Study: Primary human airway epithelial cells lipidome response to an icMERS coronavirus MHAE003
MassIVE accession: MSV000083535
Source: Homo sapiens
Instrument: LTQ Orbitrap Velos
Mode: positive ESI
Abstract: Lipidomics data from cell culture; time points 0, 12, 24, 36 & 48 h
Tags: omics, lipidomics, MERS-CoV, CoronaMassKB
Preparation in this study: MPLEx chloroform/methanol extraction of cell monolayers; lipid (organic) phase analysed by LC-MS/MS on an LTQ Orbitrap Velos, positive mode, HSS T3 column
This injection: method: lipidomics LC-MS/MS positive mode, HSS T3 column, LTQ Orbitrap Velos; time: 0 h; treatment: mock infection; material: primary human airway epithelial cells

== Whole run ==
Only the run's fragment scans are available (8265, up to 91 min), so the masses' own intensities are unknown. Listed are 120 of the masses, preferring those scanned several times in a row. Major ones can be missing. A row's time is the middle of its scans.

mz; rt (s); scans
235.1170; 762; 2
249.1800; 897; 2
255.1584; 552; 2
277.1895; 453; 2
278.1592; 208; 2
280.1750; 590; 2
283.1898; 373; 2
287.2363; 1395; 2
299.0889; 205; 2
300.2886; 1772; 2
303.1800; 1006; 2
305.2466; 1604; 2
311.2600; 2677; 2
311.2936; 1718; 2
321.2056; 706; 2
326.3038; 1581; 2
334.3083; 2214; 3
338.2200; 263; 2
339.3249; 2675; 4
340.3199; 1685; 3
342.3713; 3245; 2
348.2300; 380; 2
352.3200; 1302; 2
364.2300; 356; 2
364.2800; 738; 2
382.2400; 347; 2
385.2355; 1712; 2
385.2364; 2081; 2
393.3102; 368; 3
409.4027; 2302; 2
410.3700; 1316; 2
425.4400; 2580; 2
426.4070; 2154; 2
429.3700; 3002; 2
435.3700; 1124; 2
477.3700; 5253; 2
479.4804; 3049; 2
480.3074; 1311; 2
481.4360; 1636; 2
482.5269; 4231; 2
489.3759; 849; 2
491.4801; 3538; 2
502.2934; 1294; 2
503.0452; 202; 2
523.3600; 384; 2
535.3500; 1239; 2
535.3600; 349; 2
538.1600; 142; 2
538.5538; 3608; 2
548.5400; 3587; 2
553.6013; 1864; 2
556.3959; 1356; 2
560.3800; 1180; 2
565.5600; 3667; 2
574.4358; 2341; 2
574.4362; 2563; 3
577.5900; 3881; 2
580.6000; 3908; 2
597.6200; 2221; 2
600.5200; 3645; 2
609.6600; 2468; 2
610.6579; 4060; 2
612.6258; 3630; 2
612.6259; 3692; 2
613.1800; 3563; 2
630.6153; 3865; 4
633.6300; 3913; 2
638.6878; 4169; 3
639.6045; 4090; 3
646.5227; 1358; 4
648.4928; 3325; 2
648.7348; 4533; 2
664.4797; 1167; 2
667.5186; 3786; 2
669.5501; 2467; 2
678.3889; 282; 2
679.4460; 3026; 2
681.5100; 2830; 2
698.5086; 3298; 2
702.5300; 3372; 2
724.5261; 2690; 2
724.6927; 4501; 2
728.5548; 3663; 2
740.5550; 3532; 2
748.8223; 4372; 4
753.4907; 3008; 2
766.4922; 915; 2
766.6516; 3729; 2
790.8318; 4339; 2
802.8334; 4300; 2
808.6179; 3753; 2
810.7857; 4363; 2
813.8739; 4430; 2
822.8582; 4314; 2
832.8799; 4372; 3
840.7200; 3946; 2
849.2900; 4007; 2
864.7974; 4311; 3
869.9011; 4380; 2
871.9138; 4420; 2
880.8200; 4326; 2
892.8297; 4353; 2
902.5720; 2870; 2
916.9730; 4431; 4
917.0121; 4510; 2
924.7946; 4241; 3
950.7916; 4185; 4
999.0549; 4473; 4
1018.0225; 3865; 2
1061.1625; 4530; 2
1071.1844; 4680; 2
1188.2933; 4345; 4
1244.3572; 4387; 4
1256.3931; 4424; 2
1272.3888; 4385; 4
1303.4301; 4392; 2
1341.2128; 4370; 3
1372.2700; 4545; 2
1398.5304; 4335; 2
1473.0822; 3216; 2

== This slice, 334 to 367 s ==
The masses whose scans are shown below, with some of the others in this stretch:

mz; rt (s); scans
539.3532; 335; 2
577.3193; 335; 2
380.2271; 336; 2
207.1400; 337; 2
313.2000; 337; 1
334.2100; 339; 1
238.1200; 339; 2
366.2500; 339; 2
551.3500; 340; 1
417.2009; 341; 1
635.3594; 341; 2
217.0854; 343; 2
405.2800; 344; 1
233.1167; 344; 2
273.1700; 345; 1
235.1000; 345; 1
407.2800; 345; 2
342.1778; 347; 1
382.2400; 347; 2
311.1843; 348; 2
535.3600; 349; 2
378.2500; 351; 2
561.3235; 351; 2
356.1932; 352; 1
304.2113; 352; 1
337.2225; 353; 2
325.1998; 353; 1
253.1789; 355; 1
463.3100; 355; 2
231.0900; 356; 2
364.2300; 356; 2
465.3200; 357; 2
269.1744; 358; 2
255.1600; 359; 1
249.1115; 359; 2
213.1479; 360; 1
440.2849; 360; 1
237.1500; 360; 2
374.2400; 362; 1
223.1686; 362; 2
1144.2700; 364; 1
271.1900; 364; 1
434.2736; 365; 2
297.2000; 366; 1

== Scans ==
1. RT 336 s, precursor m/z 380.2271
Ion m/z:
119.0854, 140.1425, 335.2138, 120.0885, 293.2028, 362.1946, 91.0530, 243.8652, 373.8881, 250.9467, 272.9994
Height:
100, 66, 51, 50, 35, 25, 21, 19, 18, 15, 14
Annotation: By mass alone: 140.1425 C9H18N+, 119.0854 C9H11+.

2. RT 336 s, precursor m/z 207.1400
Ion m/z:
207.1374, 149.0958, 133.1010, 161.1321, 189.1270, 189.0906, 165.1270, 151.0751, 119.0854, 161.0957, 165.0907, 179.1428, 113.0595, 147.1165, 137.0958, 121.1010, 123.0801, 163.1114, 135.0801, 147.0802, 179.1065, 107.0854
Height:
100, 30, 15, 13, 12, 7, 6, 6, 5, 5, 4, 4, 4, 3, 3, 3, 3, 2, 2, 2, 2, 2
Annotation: Ion formula C13H19O2+; adduct and structure open.
Assigned peaks:
m/z 207.1374 precursor
m/z 189.1270 C13H17O+
m/z 179.1428 C12H19O+
m/z 179.1065 C11H15O2+
m/z 165.1270 C11H17O+
m/z 165.0907 C10H13O2+
m/z 163.1114 C11H15O+
m/z 161.1321 C12H17+
m/z 161.0957 C11H13O+
m/z 151.0751 C9H11O2+
m/z 149.0958 C10H13O+
m/z 147.1165 C11H15+
m/z 147.0802 C10H11O+
m/z 137.0958 C9H13O+
m/z 135.0801 C9H11O+
m/z 133.1010 C10H13+
m/z 123.0801 C8H11O+
m/z 121.1010 C9H13+
m/z 119.0854 C9H11+
m/z 113.0595 C6H9O2+
m/z 107.0854 C8H11+

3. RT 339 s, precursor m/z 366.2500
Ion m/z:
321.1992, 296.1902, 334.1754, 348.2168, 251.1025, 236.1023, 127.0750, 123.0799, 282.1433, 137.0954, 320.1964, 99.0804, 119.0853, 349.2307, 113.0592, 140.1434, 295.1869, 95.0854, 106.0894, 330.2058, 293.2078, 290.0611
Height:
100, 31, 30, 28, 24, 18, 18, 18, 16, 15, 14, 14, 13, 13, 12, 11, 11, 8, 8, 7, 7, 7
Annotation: By mass alone: 140.1434 C9H18N+, 119.0853 C9H11+, 95.0854 C7H11+.

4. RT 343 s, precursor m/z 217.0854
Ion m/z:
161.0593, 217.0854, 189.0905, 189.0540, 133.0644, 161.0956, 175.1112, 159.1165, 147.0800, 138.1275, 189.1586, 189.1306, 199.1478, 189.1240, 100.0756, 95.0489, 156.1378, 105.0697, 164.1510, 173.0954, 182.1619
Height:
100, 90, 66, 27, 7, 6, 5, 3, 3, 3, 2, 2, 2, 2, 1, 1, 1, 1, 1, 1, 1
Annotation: Ion formula C13H13O3+; adduct and structure open.
Assigned peaks:
m/z 217.0854 precursor
m/z 189.0905 C12H13O2+
m/z 189.0540 C11H9O3+
m/z 161.0956 C11H13O+
m/z 161.0593 C10H9O2+
m/z 133.0644 C9H9O+

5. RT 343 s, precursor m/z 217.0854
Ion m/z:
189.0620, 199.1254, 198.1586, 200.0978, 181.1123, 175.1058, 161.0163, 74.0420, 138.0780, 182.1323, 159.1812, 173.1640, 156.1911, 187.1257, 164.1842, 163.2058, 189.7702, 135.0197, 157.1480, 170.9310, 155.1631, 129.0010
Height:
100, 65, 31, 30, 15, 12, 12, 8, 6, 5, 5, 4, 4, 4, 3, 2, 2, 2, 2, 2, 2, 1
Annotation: Ion formula C13H13O3+; adduct and structure open. A better scan would help confirm this. Much of the strong signal is not assigned to this ion.

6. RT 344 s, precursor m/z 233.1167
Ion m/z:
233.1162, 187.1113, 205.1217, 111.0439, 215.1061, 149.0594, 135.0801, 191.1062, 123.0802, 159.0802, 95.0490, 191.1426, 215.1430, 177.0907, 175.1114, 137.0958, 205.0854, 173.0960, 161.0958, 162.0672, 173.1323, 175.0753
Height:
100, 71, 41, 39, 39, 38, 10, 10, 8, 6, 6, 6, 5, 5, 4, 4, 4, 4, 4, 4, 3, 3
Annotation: Ion formula C14H17O3+; adduct and structure open.
Assigned peaks:
m/z 233.1162 precursor
m/z 215.1061 C14H15O2+
m/z 205.1217 C13H17O2+
m/z 205.0854 C12H13O3+
m/z 191.1062 C12H15O2+
m/z 187.1113 C13H15O+
m/z 177.0907 C11H13O2+
m/z 175.1114 C12H15O+
m/z 175.0753 C11H11O2+
m/z 173.0960 C12H13O+
m/z 161.0958 C11H13O+
m/z 159.0802 C11H11O+
m/z 149.0594 C9H9O2+
m/z 137.0958 C9H13O+
m/z 135.0801 C9H11O+
m/z 123.0802 C8H11O+
m/z 111.0439 C6H7O2+
m/z 95.0490 C6H7O+

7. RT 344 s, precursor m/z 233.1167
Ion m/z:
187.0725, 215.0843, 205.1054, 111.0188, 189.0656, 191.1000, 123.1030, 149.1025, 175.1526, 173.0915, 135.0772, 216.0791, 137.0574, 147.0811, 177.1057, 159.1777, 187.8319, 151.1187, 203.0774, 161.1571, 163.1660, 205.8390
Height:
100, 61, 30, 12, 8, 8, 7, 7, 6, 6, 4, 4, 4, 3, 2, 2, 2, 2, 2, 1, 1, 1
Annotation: Ion formula C14H17O3+; adduct and structure open. A better scan would help confirm this. Much of the strong signal is not assigned to this ion.

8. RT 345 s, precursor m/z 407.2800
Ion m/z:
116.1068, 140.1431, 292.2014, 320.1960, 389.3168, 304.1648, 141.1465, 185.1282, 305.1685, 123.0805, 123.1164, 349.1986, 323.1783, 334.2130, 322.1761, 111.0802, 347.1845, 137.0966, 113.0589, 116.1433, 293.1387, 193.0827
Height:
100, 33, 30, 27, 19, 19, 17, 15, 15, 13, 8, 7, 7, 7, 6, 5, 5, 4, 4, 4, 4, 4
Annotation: By mass alone: 140.1431 C9H18N+, 123.1164 C9H15+, 123.0805 C8H11O+.

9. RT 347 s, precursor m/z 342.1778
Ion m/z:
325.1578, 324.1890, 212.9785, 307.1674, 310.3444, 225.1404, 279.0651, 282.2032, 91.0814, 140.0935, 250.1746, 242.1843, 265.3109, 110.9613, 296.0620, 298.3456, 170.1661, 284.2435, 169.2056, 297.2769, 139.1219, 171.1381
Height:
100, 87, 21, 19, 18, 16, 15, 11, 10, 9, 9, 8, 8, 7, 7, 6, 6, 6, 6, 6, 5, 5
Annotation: By mass alone: 171.1381 C10H19O2+, 139.1219 C8H15N2+.

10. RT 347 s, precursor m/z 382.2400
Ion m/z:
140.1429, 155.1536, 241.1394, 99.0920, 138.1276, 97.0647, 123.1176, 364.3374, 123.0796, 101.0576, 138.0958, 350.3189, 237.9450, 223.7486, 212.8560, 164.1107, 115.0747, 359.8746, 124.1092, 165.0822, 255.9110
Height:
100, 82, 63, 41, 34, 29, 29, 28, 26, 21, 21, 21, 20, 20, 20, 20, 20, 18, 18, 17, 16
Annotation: By mass alone: 155.1536 C9H19N2+, 140.1429 C9H18N+, 138.1276 C9H16N+, 123.1176 C9H15+, 99.0920 C5H11N2+.

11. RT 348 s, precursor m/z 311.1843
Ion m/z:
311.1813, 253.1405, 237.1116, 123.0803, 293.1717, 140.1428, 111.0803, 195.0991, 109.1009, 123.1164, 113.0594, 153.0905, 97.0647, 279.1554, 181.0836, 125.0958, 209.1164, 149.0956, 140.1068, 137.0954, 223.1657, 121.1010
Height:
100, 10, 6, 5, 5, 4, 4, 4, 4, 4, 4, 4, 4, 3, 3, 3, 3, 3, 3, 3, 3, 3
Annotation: By mass alone: 140.1428 C9H18N+, 123.1164 C9H15+, 121.1010 C9H13+, 109.1009 C8H13+.

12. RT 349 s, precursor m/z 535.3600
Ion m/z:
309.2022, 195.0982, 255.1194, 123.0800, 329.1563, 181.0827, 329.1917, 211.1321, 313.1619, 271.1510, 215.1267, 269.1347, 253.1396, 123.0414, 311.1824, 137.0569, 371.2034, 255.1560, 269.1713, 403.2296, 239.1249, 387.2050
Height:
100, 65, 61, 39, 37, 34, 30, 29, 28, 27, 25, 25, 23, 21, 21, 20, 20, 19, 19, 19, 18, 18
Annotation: No annotation.

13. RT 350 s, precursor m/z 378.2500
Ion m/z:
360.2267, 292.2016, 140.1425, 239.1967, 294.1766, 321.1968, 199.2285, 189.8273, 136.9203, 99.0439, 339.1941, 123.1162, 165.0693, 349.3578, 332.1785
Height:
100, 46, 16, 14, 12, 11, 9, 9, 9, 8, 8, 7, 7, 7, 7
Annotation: By mass alone: 140.1425 C9H18N+, 123.1162 C9H15+.

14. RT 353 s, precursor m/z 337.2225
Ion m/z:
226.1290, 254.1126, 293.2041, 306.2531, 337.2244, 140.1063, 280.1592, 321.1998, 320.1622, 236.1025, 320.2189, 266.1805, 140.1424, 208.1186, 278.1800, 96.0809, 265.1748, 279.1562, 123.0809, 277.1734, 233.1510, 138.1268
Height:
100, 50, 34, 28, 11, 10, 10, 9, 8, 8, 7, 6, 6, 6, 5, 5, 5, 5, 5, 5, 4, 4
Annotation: By mass alone: 140.1424 C9H18N+, 96.0809 C6H10N+.

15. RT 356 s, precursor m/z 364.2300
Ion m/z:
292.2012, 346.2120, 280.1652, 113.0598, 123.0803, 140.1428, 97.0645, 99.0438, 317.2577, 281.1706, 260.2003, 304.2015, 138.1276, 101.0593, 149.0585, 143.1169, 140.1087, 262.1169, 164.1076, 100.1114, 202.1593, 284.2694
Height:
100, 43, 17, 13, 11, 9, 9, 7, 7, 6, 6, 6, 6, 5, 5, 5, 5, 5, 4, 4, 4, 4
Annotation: By mass alone: 140.1428 C9H18N+, 138.1276 C9H16N+, 113.0598 C6H9O2+.

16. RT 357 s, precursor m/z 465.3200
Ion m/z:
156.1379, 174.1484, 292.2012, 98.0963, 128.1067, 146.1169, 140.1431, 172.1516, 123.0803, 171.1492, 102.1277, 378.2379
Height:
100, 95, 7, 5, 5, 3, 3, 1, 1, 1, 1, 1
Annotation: By mass alone: 98.0963 C6H12N+. Ranked ion formulas (unconfirmed): C28H41N4O2+ 0.17.

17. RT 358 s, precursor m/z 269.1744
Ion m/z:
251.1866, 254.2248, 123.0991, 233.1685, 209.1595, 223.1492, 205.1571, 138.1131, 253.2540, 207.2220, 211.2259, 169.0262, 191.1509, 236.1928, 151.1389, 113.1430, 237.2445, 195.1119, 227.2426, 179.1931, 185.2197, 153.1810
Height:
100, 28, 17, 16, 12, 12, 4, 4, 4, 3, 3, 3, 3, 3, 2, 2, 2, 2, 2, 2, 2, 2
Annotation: Ion formula C15H25O4+; adduct and structure open. A better scan would help confirm this. Much of the strong signal is not assigned to this ion.

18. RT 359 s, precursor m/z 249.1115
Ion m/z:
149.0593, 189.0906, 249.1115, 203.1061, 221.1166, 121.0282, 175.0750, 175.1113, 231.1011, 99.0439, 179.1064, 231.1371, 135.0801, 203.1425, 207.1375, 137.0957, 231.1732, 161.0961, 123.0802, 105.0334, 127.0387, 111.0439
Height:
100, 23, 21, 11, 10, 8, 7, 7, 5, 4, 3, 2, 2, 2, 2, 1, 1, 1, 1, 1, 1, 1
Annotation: Ion formula C14H17O4+; adduct and structure open.
Assigned peaks:
m/z 249.1115 precursor
m/z 231.1011 C14H15O3+
m/z 221.1166 C13H17O3+
m/z 203.1061 C13H15O2+
m/z 189.0906 C12H13O2+
m/z 175.1113 C12H15O+
m/z 175.0750 C11H11O2+
m/z 149.0593 C9H9O2+
m/z 121.0282 C7H5O2+

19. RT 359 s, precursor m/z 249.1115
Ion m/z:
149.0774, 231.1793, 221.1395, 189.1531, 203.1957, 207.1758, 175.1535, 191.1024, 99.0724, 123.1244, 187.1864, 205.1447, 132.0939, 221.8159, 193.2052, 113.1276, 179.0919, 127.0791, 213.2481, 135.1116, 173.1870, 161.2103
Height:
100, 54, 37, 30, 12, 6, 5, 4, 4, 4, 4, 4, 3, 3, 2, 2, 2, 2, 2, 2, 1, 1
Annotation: Ion formula C14H17O4+; adduct and structure open. A better scan would help confirm this. Much of the strong signal is not assigned to this ion.

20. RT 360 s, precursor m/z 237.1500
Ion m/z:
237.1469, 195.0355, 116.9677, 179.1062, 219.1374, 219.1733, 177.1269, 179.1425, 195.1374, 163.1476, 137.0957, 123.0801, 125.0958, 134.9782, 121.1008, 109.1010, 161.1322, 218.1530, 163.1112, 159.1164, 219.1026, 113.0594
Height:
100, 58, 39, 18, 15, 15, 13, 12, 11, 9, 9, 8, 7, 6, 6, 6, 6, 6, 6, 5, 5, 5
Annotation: Best ion formula, uncertain: C14H21O3+.
Assigned peaks:
m/z 237.1469 precursor
m/z 219.1374 C14H19O2+
m/z 195.1374 C12H19O2+
m/z 179.1425 C12H19O+
m/z 179.1062 C11H15O2+
m/z 177.1269 C12H17O+
m/z 163.1476 C12H19+
m/z 163.1112 C11H15O+
m/z 161.1322 C12H17+
m/z 159.1164 C12H15+
m/z 137.0957 C9H13O+
m/z 125.0958 C8H13O+
m/z 123.0801 C8H11O+
m/z 121.1008 C9H13+
m/z 113.0594 C6H9O2+
m/z 109.1010 C8H13+

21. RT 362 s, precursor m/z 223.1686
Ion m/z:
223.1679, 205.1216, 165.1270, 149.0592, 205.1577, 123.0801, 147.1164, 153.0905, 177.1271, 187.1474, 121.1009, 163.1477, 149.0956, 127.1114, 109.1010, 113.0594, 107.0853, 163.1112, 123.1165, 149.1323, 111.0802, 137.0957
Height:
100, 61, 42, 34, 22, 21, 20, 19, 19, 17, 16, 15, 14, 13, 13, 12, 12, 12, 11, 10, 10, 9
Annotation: C14H23O2+; most likely C14H22O2 as [M+H]+. No structure assigned.
Assigned peaks:
m/z 223.1679 precursor
m/z 205.1577 C14H21O+
m/z 187.1474 C14H19+
m/z 177.1271 C12H17O+
m/z 165.1270 C11H17O+
m/z 163.1477 C12H19+
m/z 163.1112 C11H15O+
m/z 153.0905 C9H13O2+
m/z 149.1323 C11H17+
m/z 149.0956 C10H13O+
m/z 147.1164 C11H15+
m/z 137.0957 C9H13O+
m/z 127.1114 C8H15O+
m/z 123.1165 C9H15+
m/z 123.0801 C8H11O+
m/z 121.1009 C9H13+
m/z 113.0594 C6H9O2+
m/z 111.0802 C7H11O+
m/z 109.1010 C8H13+
m/z 107.0853 C8H11+

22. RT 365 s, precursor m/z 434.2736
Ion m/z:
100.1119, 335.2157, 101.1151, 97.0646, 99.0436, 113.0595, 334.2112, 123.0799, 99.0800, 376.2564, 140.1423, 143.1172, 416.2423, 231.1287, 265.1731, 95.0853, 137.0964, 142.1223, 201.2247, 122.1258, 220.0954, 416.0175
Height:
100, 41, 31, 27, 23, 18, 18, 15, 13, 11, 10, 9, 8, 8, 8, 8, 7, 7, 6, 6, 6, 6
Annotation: By mass alone: 140.1423 C9H18N+, 137.0964 C9H13O+, 100.1119 C6H14N+, 95.0853 C7H11+.

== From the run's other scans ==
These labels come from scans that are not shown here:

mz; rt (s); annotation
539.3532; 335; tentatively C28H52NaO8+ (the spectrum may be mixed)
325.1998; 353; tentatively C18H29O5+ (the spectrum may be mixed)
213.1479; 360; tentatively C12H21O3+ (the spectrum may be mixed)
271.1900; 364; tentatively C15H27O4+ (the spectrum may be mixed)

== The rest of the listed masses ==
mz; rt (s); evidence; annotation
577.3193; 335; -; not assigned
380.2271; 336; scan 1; not assigned
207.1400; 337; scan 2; C13H19O2+
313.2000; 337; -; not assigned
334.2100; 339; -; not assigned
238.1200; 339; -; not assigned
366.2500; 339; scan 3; not assigned
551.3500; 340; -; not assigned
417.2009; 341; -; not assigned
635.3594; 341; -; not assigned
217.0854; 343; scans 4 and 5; C13H13O3+
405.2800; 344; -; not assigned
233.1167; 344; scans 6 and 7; C14H17O3+
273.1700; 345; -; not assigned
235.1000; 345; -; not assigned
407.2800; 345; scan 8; not assigned
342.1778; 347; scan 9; not assigned
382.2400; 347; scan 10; not assigned
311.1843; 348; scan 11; not assigned
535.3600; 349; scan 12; not assigned
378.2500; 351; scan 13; not assigned
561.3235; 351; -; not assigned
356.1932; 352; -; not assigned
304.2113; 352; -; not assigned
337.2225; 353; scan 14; not assigned
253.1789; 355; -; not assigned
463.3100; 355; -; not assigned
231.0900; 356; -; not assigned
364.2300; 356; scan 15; not assigned
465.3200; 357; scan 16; not assigned
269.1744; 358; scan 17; probably C15H25O4+ (the spectrum may be mixed)
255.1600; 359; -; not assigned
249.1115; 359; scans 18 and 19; C14H17O4+
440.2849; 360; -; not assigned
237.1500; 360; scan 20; tentatively C14H21O3+
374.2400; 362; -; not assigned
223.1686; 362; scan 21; probably C14H22O2 [M+H]+
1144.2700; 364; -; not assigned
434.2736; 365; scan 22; not assigned
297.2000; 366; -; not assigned